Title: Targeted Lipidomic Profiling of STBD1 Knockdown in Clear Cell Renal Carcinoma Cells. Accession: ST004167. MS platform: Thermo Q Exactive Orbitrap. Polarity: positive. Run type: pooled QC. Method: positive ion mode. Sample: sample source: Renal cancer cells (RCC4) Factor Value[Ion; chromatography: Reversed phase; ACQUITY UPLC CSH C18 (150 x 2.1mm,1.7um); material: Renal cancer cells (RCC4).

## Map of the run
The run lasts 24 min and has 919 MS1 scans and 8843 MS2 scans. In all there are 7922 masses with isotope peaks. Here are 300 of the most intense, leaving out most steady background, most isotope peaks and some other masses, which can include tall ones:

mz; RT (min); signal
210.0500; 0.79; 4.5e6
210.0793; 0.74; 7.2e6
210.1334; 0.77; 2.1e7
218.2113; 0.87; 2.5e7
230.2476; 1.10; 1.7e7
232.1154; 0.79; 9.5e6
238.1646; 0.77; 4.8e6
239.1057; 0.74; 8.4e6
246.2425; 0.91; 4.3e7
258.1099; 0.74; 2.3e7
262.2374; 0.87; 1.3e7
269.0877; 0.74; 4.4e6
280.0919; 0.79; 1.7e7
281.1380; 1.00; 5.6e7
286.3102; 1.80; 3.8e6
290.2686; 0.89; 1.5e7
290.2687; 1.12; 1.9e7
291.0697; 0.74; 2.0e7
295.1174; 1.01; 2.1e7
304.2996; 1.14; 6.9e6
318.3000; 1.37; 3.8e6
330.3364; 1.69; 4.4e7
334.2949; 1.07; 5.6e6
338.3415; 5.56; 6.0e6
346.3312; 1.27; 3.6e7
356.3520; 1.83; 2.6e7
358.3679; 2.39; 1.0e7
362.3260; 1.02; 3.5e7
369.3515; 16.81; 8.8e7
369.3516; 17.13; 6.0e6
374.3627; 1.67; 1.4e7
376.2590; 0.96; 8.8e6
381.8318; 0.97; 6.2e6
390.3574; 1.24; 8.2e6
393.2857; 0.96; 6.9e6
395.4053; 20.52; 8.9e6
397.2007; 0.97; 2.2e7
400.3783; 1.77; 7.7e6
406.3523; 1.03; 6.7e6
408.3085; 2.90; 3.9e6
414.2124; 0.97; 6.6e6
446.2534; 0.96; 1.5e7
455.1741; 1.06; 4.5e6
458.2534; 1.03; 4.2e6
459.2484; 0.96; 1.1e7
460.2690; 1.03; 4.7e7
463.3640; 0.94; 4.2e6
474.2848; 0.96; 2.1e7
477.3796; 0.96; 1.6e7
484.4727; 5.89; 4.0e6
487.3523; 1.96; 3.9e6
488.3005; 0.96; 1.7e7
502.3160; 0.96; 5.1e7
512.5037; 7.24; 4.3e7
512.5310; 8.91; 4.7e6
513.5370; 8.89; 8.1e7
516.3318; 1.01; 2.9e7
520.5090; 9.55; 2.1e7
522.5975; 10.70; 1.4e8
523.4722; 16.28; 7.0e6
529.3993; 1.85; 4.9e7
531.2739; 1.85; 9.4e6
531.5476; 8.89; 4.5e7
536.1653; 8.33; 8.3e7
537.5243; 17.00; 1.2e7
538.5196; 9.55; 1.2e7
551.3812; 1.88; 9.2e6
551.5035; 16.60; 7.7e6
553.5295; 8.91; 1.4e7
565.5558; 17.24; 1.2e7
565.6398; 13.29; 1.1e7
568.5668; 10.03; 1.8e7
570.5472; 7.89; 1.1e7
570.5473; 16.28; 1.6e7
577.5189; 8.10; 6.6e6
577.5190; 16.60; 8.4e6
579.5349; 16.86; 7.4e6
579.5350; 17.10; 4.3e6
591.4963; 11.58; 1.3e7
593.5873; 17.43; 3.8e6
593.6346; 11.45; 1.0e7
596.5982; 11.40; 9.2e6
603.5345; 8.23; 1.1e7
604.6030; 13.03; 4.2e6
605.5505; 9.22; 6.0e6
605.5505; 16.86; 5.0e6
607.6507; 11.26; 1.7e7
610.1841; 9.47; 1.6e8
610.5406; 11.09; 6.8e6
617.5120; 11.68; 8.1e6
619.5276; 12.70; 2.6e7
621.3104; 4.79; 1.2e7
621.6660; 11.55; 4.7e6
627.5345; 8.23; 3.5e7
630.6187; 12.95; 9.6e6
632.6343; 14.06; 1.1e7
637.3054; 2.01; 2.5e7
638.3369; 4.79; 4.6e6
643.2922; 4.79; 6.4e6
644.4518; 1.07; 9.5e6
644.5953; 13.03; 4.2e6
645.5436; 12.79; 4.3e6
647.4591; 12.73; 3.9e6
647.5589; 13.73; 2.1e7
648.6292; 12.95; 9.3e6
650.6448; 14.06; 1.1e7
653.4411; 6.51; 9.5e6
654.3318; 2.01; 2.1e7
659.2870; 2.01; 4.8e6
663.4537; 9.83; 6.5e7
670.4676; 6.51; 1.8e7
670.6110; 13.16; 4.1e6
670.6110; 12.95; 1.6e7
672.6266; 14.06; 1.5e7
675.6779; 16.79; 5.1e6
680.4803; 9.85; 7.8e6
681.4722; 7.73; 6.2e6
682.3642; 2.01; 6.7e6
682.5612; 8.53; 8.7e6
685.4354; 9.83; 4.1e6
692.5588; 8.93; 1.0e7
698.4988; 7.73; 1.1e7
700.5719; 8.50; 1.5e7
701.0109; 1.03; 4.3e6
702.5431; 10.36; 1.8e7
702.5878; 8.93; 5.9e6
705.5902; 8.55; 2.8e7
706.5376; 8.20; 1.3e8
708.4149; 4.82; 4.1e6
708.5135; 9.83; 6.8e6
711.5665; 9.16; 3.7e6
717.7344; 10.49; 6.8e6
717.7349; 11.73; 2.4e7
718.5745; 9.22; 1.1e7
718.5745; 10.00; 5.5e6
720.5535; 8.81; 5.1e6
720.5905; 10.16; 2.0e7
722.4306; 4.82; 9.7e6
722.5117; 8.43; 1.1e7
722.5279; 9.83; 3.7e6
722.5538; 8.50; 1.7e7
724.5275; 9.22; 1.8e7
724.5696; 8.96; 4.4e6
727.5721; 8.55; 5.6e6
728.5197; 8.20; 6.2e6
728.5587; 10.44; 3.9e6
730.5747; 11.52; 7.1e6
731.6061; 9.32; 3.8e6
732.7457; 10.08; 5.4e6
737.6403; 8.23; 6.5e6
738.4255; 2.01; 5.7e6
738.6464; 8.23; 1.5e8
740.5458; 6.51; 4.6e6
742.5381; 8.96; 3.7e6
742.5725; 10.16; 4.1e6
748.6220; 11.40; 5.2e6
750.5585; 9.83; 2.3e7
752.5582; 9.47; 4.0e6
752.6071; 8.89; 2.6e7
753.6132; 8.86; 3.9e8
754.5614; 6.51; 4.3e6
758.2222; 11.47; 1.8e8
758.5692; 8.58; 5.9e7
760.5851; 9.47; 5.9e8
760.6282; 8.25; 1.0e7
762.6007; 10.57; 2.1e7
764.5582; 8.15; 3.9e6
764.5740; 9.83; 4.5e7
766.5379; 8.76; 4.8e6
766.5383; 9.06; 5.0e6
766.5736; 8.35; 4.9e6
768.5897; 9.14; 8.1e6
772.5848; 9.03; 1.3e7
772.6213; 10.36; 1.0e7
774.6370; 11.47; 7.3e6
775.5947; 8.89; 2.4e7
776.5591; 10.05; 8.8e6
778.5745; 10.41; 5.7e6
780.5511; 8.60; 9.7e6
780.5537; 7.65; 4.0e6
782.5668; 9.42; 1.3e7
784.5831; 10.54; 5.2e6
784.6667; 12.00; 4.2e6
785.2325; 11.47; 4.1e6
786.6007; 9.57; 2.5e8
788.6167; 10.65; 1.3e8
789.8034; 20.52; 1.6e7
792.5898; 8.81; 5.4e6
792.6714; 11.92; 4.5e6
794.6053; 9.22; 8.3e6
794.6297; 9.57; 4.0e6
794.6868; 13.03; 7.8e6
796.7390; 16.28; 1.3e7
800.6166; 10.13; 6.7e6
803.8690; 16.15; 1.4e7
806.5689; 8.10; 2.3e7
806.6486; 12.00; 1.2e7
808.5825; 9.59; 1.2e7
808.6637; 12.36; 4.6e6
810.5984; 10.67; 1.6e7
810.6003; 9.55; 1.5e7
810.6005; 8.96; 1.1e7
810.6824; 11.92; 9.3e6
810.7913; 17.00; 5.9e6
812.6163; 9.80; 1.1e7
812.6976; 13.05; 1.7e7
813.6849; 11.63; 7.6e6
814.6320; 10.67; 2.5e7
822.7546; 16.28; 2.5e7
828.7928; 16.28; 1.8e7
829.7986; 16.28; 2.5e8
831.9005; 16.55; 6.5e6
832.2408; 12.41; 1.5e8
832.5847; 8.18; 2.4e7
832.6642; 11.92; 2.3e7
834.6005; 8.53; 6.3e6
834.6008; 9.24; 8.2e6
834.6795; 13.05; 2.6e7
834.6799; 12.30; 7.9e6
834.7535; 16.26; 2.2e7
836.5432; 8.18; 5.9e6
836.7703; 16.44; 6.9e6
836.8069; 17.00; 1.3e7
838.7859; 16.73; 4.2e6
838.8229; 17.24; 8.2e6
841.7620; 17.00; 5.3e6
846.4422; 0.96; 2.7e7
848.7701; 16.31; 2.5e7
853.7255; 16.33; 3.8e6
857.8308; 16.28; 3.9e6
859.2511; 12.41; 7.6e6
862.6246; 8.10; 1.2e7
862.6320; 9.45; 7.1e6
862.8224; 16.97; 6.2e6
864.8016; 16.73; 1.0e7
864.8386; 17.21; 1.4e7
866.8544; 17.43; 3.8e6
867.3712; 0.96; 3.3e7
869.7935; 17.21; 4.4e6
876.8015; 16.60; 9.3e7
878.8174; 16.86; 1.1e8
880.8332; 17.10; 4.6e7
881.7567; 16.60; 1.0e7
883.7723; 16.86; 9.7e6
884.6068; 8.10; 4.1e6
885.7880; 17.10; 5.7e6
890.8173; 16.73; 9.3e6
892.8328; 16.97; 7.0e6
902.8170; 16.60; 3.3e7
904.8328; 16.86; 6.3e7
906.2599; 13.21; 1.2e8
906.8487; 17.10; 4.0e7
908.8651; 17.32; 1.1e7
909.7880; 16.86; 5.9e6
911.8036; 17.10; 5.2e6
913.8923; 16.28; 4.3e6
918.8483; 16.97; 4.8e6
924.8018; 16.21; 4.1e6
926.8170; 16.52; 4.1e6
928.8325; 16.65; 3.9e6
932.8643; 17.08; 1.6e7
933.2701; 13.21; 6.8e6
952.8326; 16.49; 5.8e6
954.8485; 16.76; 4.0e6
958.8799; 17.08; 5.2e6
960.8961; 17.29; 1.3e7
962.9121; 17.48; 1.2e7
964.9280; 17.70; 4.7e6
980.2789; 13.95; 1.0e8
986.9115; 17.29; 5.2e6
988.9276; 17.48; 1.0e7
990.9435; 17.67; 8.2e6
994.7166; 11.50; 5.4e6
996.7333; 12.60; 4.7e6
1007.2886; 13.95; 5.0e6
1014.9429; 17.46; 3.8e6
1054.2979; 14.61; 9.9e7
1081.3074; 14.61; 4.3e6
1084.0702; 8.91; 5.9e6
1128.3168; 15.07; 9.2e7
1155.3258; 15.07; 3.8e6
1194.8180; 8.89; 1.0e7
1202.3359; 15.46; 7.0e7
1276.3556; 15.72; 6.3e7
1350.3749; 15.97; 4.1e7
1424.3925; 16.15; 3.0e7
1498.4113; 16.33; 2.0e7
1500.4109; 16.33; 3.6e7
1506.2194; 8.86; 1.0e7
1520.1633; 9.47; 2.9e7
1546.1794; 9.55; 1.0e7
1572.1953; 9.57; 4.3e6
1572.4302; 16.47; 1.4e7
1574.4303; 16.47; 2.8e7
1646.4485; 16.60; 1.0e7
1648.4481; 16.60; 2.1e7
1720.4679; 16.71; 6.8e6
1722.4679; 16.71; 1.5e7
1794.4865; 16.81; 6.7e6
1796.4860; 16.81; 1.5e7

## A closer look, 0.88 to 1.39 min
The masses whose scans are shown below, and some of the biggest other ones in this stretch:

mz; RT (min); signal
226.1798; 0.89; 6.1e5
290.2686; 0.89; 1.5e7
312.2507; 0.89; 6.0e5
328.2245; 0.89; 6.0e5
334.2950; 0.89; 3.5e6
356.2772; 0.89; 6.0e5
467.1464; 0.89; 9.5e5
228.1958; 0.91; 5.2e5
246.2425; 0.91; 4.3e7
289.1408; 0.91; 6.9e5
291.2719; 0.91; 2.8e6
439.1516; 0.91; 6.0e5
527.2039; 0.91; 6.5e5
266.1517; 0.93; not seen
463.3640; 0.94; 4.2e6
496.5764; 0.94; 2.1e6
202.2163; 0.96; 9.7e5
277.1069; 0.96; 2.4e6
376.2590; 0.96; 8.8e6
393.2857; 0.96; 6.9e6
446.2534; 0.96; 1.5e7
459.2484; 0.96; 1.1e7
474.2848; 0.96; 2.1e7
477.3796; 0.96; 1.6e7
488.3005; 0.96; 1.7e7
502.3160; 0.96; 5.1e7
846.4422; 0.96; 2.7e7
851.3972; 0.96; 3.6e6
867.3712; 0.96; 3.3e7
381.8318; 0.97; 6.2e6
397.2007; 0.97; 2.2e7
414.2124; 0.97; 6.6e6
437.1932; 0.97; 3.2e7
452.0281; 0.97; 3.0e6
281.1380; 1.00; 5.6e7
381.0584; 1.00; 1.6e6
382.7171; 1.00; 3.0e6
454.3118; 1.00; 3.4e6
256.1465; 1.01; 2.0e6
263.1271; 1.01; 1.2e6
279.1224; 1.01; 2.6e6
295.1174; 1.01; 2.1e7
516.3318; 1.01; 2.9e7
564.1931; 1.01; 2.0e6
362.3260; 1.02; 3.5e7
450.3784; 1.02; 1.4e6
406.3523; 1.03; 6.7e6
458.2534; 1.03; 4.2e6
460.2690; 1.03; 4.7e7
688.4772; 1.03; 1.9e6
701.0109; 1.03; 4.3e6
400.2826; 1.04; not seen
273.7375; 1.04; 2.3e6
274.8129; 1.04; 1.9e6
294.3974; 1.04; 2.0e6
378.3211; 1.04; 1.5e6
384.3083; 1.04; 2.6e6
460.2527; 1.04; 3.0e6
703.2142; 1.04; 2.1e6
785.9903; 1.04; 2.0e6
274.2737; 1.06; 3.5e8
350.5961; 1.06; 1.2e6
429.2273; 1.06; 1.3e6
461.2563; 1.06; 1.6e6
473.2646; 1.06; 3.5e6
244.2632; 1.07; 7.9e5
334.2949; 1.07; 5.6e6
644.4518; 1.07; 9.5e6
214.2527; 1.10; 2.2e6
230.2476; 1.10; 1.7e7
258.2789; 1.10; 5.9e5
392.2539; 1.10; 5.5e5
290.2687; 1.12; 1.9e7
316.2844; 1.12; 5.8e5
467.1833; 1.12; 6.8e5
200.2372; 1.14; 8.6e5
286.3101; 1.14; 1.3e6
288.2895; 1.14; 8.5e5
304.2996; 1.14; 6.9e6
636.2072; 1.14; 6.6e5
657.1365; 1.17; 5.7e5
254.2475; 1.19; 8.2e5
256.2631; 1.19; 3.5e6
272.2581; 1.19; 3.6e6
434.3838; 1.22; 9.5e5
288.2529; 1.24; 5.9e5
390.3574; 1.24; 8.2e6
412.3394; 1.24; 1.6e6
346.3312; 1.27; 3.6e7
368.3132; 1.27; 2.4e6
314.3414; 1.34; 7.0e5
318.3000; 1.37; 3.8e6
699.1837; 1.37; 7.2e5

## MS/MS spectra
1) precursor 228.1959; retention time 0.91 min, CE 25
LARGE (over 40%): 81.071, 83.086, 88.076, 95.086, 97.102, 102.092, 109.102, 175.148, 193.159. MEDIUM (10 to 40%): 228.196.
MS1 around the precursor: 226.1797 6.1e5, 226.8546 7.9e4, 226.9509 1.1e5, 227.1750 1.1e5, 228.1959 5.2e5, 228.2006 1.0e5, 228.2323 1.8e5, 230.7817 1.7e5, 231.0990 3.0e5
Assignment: The ion is C13H26NO2+. Estimated probability 1.00. Likely class: Fatty Acyls.
Assigned peaks: m/z 81.071 C6H9+ (loss of C7H17NO2); m/z 83.086 C6H11+ (loss of C7H15NO2); m/z 88.076 C4H10NO+ (loss of C9H16O); m/z 95.086 C7H11+ (loss of C6H15NO2); m/z 97.102 C7H13+ (loss of C6H13NO2); m/z 102.092 C5H12NO+ (loss of C8H14O); m/z 109.102 C8H13+ (loss of C5H13NO2); m/z 175.148 C13H19+ (loss of 2 H2O + NH3); m/z 193.159 C13H21O+ (loss of H2O + NH3); m/z 228.196 precursor

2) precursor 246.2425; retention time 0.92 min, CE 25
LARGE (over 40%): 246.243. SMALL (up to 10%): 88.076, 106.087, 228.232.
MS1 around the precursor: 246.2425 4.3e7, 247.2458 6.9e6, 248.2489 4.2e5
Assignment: The ion is C14H32NO2+. Estimated probability 1.00.
Assigned peaks: m/z 228.232 C14H30NO+ (loss of H2O); m/z 246.243 precursor

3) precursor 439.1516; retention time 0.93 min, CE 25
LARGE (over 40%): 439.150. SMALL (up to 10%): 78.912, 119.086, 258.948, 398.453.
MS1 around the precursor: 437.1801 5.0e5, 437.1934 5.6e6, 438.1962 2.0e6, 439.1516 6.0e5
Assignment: Tentative composition C23H28KO6+. This ion alone may not settle the call.

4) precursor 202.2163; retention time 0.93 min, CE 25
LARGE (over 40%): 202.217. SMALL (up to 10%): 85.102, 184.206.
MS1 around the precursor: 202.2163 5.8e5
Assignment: The ion is C12H28NO+. Estimated probability 0.99.
Assigned peaks: m/z 85.102 C6H13+ (loss of C6H15NO); m/z 184.206 C12H26N+ (loss of H2O); m/z 202.217 precursor

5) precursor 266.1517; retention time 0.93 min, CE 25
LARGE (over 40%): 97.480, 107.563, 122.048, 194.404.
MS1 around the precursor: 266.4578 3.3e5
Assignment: The ion is C13H25KNO2+. This ion alone may not settle the call. Some main peaks are unassigned, so the spectrum may be mixed.

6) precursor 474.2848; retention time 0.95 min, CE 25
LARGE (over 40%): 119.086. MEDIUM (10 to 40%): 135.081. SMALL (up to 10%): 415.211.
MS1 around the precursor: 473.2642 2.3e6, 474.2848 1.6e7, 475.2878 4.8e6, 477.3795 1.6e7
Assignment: The ion is C27H40NO6+. Estimated probability 0.91.
Assigned peaks: m/z 119.086 C9H11+; m/z 135.081 C9H11O+

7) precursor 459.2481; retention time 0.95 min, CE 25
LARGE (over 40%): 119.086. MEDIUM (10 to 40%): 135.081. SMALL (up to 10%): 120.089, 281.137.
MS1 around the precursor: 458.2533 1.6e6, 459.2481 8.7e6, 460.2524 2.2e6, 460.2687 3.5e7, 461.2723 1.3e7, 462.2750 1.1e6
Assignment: Low-mass fragments fit 135.081 C9H11O+, 119.086 C9H11+. Tentative formulas, best first: C25H35N2O6+ 0.20. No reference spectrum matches.

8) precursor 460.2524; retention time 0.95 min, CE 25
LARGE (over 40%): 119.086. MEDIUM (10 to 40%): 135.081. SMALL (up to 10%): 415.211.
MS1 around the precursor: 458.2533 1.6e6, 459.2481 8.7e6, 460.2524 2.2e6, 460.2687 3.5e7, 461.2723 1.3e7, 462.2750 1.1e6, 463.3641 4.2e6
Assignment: Low-mass fragments fit 135.081 C9H11O+, 119.086 C9H11+. Formula: undetermined. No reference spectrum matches. The spectrum may be mixed.

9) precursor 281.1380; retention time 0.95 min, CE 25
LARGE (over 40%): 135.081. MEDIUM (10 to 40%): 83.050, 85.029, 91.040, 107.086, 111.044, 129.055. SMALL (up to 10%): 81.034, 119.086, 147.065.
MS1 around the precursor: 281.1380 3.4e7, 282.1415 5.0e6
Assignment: The ion is C15H21O5+. Estimated probability 0.99.
Structure candidates for C15H22O6 [M+H-H2O]+, most likely first: 9% Cc1ccc(C2OC(CO)C(O)C(C(O)CO)O2)cc1C; 5% Cc1ccc(C2OCC(O)C(C(O)C(O)CO)O2)c(C)c1; 86% other
Assigned peaks: m/z 81.034 C5H5O+; m/z 83.050 C5H7O+ (loss of C10H14O4); m/z 85.029 C4H5O2+ (loss of C11H16O3); m/z 91.040 C3H7O3+ (loss of C12H14O2); m/z 107.086 C8H11+ (loss of C7H10O5); m/z 111.044 C6H7O2+ (loss of C9H14O3); m/z 119.086 C9H11+ (loss of C6H10O5); m/z 129.055 C6H9O3+ (loss of C9H12O2); m/z 135.081 C9H11O+ (loss of C6H10O4); m/z 147.065 C6H11O4+ (loss of C9H10O)

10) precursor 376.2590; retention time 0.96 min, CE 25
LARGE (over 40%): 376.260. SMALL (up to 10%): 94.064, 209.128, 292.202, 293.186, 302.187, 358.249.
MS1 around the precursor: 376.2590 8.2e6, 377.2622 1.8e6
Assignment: The ion is C21H34N3O3+.

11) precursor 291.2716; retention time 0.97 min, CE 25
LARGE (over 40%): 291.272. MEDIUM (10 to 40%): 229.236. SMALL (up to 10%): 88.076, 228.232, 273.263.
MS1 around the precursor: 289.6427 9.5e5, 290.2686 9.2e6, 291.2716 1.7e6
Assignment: Tentative composition C16H36NO3+. The selected precursor is its M+1 isotope peak.

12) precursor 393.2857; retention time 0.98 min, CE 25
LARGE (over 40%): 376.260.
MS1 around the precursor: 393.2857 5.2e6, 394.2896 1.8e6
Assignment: Tentative composition C21H37N4O3+.

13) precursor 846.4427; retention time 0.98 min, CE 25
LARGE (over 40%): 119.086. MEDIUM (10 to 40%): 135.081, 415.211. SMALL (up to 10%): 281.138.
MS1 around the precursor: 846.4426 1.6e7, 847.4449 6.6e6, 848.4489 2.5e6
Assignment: Low-mass fragments fit 135.081 C9H11O+, 119.086 C9H11+. Formula: undetermined. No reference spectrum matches.

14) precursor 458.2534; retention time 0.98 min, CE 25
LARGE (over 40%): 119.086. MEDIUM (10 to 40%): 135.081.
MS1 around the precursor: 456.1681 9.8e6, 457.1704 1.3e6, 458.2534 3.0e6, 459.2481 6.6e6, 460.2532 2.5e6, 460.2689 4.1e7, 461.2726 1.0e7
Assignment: Low-mass fragments fit 135.081 C9H11O+, 119.086 C9H11+. Formula: undetermined. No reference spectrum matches.

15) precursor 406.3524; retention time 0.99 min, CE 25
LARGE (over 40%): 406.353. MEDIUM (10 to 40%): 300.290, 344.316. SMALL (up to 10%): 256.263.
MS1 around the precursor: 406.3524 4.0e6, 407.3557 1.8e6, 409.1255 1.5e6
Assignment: Tentative composition C22H48NO5+.

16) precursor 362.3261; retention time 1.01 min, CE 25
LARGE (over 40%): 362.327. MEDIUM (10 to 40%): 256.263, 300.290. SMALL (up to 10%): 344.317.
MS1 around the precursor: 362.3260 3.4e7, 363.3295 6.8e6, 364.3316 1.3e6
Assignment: The ion is C20H44NO4+.

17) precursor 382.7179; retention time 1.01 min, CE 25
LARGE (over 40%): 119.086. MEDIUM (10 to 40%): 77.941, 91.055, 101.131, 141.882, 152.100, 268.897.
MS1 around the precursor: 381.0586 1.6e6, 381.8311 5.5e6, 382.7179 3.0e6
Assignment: Low-mass fragments fit 119.086 C9H11+, 91.055 C7H7+. Commonly read as 91.055 (benzyl or tropylium), though other structures fit. Formula: undetermined. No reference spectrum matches.

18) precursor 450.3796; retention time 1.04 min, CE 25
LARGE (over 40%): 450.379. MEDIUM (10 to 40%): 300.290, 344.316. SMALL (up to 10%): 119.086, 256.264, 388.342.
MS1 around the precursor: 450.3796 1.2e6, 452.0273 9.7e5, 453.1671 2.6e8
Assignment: Formula: undetermined. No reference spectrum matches.

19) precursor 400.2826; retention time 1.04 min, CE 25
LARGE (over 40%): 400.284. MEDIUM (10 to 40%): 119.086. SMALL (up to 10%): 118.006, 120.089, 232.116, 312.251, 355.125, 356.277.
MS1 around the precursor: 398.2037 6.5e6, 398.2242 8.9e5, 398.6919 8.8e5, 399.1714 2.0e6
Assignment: The ion is C20H43KNO4+. This ion alone may not settle the call.

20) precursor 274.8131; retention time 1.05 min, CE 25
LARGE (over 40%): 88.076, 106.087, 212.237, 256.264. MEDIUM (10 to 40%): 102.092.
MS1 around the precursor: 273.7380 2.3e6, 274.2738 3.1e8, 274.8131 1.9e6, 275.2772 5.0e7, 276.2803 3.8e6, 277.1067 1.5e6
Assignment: Formula: undetermined. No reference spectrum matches. The spectrum may be mixed.

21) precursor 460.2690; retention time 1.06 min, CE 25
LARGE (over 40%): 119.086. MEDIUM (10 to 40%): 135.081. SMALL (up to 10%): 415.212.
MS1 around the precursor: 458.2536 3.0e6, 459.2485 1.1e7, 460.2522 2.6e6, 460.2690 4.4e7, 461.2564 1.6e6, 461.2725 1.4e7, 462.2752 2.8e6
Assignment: Low-mass fragments fit 135.081 C9H11O+, 119.086 C9H11+. Formula: undetermined. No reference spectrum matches.

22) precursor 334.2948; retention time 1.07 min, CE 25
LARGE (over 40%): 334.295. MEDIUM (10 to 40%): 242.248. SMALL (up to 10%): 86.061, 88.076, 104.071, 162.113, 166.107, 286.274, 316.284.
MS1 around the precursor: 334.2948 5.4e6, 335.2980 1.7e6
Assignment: C18H40NO4+; most likely C18H39NO4 as [M+H]+. No structure assigned.

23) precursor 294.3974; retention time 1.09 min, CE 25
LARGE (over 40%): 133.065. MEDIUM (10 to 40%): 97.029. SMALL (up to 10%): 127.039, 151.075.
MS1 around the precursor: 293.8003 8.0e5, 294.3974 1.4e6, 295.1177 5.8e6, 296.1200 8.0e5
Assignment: Formula: undetermined. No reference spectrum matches.

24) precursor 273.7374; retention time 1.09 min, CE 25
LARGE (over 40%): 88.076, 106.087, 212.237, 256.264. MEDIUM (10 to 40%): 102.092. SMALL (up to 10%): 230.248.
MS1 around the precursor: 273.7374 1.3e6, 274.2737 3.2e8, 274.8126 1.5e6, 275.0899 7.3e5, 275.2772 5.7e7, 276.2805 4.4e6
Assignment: Formula: undetermined. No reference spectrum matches.

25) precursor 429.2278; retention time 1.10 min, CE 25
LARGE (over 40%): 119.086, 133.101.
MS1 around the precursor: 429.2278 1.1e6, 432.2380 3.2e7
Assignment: The ion is C25H33O6+. A better scan would help confirm this. Estimated probability 0.97.
Assigned peaks: m/z 119.086 C9H11+; m/z 133.101 C10H13+

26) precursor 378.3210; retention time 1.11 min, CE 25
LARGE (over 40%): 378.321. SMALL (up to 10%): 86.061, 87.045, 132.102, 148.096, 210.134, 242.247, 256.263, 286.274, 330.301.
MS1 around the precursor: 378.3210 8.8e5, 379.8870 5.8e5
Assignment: C20H44NO5+; most likely C20H44NO5 as [M]+. No structure assigned.

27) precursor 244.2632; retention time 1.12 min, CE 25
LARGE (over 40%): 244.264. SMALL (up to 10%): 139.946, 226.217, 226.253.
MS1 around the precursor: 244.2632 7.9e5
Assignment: Tentative composition C15H34NO+. A better scan would help confirm this.

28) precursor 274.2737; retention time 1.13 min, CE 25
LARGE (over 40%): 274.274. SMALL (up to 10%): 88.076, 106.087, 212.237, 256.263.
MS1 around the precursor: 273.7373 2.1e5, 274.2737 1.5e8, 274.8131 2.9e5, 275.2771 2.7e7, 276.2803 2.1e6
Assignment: C16H36NO2+; most likely C16H35NO2 as [M+H]+. No structure assigned. Estimated probability 0.77.
Structure candidates for C16H35NO2 [M+H]+, most likely first: 34% Lauryldiethanolamine, CCCCCCCCCCCCN(CCO)CCO; 66% other
Assigned peaks: m/z 88.076 C4H10NO+ (loss of C12H26O); m/z 106.087 C4H12NO2+ (loss of C12H24); m/z 212.237 C14H30N+ (loss of C2H6O2); m/z 274.274 precursor

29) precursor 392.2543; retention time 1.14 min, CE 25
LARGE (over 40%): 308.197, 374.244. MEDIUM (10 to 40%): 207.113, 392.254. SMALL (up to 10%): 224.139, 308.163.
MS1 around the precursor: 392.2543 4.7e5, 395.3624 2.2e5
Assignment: C21H34N3O4+; most likely C21H33N3O4 as [M+H]+. No structure assigned.

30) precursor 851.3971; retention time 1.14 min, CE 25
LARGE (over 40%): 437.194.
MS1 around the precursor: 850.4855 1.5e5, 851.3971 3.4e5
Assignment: Tentative composition C48H60NaO12+.

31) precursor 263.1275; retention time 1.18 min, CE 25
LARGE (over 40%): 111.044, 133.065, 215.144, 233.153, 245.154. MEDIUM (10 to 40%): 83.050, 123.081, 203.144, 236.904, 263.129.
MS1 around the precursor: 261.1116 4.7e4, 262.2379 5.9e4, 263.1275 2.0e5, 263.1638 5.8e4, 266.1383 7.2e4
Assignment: Tentative composition C15H19O4+. Estimated probability 0.55.
Assigned peaks: m/z 83.050 C5H7O+ (loss of C10H12O3); m/z 111.044 C6H7O2+ (loss of C9H12O2); m/z 123.081 C8H11O+ (loss of C7H8O3); m/z 133.065 C9H9O+ (loss of C6H10O3); m/z 263.129 precursor

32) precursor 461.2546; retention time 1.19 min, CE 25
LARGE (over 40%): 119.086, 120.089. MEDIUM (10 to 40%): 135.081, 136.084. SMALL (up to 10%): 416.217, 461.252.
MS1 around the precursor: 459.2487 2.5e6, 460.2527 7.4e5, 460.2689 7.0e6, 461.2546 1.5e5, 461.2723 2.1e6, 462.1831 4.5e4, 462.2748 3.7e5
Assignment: Low-mass fragments fit 135.081 C9H11O+, 119.086 C9H11+. Formula: undetermined. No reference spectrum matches. The spectrum may be mixed.

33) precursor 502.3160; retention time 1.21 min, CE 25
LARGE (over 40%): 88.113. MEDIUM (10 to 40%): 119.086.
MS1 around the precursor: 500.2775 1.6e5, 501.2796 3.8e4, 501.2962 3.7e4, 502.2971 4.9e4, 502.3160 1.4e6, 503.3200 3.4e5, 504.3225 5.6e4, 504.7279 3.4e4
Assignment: Low-mass fragments fit 119.086 C9H11+, 88.113 C5H14N+. Tentative formulas, best first: C29H44NO6+ 0.89. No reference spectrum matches.

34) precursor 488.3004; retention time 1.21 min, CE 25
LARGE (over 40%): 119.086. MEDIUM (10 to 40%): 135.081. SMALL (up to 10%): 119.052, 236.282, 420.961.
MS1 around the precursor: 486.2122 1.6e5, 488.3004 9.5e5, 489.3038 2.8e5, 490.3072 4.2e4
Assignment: Tentative composition C28H42NO6+. Estimated probability 0.89.
Assigned peaks: m/z 119.086 C9H11+; m/z 135.081 C9H11O+

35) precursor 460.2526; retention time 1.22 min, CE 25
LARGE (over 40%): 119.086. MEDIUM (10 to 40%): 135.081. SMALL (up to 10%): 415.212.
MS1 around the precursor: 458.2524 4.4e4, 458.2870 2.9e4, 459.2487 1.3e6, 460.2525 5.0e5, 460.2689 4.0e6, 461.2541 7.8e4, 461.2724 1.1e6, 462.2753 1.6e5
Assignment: Low-mass fragments fit 135.081 C9H11O+, 119.086 C9H11+. Formula: undetermined. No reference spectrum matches. The spectrum may be mixed.

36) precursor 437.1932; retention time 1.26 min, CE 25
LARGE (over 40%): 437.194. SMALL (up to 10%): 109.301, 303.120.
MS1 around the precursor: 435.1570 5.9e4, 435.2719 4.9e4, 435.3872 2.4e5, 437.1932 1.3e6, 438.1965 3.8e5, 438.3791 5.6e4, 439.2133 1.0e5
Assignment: Tentative composition C24H30NaO6+. A better scan would help confirm this.

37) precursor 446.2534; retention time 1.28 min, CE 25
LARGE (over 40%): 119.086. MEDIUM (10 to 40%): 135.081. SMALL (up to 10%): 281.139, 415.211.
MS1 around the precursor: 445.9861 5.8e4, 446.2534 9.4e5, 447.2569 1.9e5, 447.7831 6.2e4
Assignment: C25H36NO6+; most likely C25H32O6 as [M+NH4]+. No structure assigned. Estimated probability 0.90.
Structure candidates for C25H32O6 [M+NH4]+, most likely first: 13% Cc1ccc(C2OC(C(O)CO)C3OC(c4ccc(C)c(C)c4)OC(C)C3O2)cc1C; 9% Cc1ccc(C2OC3COC(c4ccc(C(C)C)cc4)OC3C(C(O)CO)O2)cc1C; 5% Cc1ccc(C2OCC3OC(c4ccc(C(C)C)cc4)OC(C(O)CO)C3O2)cc1C; 73% other
Assigned peaks: m/z 119.086 C9H11+; m/z 135.081 C9H11O+; m/z 281.139 C15H21O5+ (loss of C10H15NO)

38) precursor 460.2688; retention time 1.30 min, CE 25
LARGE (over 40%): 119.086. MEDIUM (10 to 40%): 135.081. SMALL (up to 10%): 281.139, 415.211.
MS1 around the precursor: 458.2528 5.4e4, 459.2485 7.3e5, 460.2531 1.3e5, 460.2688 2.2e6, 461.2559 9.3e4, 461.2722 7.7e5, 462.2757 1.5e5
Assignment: Low-mass fragments fit 135.081 C9H11O+, 119.086 C9H11+. Formula: undetermined. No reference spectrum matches.

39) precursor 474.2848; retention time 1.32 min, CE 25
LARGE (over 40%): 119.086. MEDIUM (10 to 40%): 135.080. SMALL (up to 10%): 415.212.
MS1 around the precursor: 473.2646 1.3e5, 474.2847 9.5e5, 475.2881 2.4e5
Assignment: The ion is C27H40NO6+. Estimated probability 0.91.
Assigned peaks: m/z 119.086 C9H11+; m/z 135.080 C9H11O+; m/z 415.212 C24H31O6+ (loss of C3H9N)

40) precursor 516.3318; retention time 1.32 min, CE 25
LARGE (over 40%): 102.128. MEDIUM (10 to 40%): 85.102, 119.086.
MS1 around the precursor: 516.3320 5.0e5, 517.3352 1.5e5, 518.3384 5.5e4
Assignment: Level 4: C30H46NO6+.
Assigned peaks: m/z 85.102 C6H13+; m/z 102.128 C6H16N+; m/z 119.086 C9H11+

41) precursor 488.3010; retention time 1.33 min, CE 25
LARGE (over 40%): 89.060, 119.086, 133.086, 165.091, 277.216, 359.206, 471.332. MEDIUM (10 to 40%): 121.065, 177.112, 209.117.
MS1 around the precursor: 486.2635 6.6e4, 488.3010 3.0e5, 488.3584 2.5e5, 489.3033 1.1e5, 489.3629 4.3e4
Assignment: Tentative composition C28H42NO6+. Estimated probability 0.63.
Assigned peaks: m/z 119.086 C9H11+; m/z 121.065 C8H9O+; m/z 165.091 C10H13O2+

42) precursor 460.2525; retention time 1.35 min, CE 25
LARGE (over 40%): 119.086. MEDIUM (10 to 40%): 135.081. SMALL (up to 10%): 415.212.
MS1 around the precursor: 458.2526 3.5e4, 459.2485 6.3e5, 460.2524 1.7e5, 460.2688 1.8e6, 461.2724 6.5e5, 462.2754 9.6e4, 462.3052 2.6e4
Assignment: Low-mass fragments fit 135.081 C9H11O+, 119.086 C9H11+. Formula: undetermined. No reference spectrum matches. The spectrum may be mixed.

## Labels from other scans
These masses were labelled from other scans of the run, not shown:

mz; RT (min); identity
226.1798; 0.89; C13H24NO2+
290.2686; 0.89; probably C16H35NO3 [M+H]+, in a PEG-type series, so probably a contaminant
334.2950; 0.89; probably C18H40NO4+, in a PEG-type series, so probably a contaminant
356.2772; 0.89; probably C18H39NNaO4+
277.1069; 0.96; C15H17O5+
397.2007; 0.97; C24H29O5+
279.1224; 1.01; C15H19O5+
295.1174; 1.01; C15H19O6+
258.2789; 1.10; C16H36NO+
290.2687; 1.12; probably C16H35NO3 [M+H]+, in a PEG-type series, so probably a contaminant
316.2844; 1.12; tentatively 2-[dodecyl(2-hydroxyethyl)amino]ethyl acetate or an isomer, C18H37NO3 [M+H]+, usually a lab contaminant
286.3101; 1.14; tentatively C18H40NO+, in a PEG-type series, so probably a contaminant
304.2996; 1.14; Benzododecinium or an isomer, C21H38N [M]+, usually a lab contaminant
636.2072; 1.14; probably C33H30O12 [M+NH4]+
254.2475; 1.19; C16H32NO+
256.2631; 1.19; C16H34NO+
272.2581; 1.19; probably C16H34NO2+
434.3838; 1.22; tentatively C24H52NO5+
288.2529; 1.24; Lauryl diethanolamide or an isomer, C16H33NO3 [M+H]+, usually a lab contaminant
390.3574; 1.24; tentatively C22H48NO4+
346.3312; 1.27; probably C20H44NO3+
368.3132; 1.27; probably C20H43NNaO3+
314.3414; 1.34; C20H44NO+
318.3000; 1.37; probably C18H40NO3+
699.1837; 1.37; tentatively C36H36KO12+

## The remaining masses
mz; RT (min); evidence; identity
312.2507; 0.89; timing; probably [M+Na]+ of the molecule that gives 290.2686 (C16H35NO3), in a PEG-type series, so probably a contaminant
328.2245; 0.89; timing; probably [M+K]+ of the molecule that gives 290.2686 (C16H35NO3), in a PEG-type series, so probably a contaminant
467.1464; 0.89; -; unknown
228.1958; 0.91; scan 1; C13H26NO2+
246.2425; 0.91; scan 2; C14H32NO2+, in a PEG-type series, so probably a contaminant
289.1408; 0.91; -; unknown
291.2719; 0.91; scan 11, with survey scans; probably an isotope peak of 290.2686
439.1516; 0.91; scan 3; tentatively C23H28KO6+
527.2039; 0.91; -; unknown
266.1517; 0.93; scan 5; probably C13H25KNO2+ (the spectrum may be mixed) (not in the survey scan, so doubtful)
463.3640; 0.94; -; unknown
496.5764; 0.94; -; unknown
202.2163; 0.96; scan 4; C12H28NO+, in a PEG-type series, so probably a contaminant
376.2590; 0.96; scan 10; probably C21H34N3O3+
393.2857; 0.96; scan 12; tentatively C21H37N4O3+
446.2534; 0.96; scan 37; probably C25H32O6 [M+NH4]+
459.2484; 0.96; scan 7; unknown
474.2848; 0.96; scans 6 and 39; C27H40NO6+
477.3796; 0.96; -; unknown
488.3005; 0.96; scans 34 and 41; tentatively C28H42NO6+
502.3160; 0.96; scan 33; unknown
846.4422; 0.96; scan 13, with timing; probably [M+NH4]+ of the molecule that gives 851.3972 (tentatively C48H60O12)
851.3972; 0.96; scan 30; tentatively C48H60NaO12+, which with 846.4422 and 867.3712 fits [M+Na]+ of C48H60O12
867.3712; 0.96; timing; probably [M+K]+ of the molecule that gives 851.3972 (tentatively C48H60O12)
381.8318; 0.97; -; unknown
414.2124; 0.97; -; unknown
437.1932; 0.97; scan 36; tentatively C24H30NaO6+
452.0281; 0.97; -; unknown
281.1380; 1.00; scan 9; C15H21O5+
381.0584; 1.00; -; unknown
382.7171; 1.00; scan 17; unknown
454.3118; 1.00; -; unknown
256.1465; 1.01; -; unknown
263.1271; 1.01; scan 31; tentatively C15H19O4+
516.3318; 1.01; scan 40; C30H46NO6+
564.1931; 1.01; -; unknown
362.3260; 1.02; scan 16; probably C20H44NO4+
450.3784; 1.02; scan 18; unknown
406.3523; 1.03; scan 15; tentatively C22H48NO5+
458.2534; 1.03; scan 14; unknown
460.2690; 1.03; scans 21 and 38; unknown
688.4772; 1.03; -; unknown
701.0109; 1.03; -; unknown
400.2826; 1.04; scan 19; probably C20H43KNO4+ (not in the survey scan, so doubtful)
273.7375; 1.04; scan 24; unknown
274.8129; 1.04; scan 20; unknown
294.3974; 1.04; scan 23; unknown
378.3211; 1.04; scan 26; probably C20H44NO5 [M]+, in a PEG-type series, so probably a contaminant
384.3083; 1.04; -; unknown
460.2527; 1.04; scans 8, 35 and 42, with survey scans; probably an isotope peak of 458.2534
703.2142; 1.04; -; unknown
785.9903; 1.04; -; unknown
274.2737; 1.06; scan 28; probably C16H35NO2 [M+H]+
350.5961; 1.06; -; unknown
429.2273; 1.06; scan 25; probably C25H33O6+
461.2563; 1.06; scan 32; unknown
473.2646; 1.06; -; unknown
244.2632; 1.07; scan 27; tentatively C15H34NO+
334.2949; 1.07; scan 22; probably C18H39NO4 [M+H]+, in a PEG-type series, so probably a contaminant
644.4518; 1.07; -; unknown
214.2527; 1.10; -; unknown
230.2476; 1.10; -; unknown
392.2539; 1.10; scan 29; probably C21H33N3O4 [M+H]+
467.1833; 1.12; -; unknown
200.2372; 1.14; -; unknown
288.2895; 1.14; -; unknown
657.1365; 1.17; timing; probably [M+K]+ of the molecule that gives 636.2072 (C33H30O12)
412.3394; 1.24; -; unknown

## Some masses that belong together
- At 0.89 min, 3 masses probably come from one molecule, C16H35NO3, in a PEG-type series, so probably a contaminant: 290.2686 [M+H]+, 312.2507 [M+Na]+ and 328.2245 [M+K]+.
- At 0.96 min, 3 masses probably come from one molecule, C48H60O12: 851.3972 [M+Na]+, 846.4422 [M+NH4]+ and 867.3712 [M+K]+.
- At 1.14 min, 2 masses probably come from one molecule, C33H30O12: 636.2072 [M+NH4]+ and 657.1365 [M+K]+.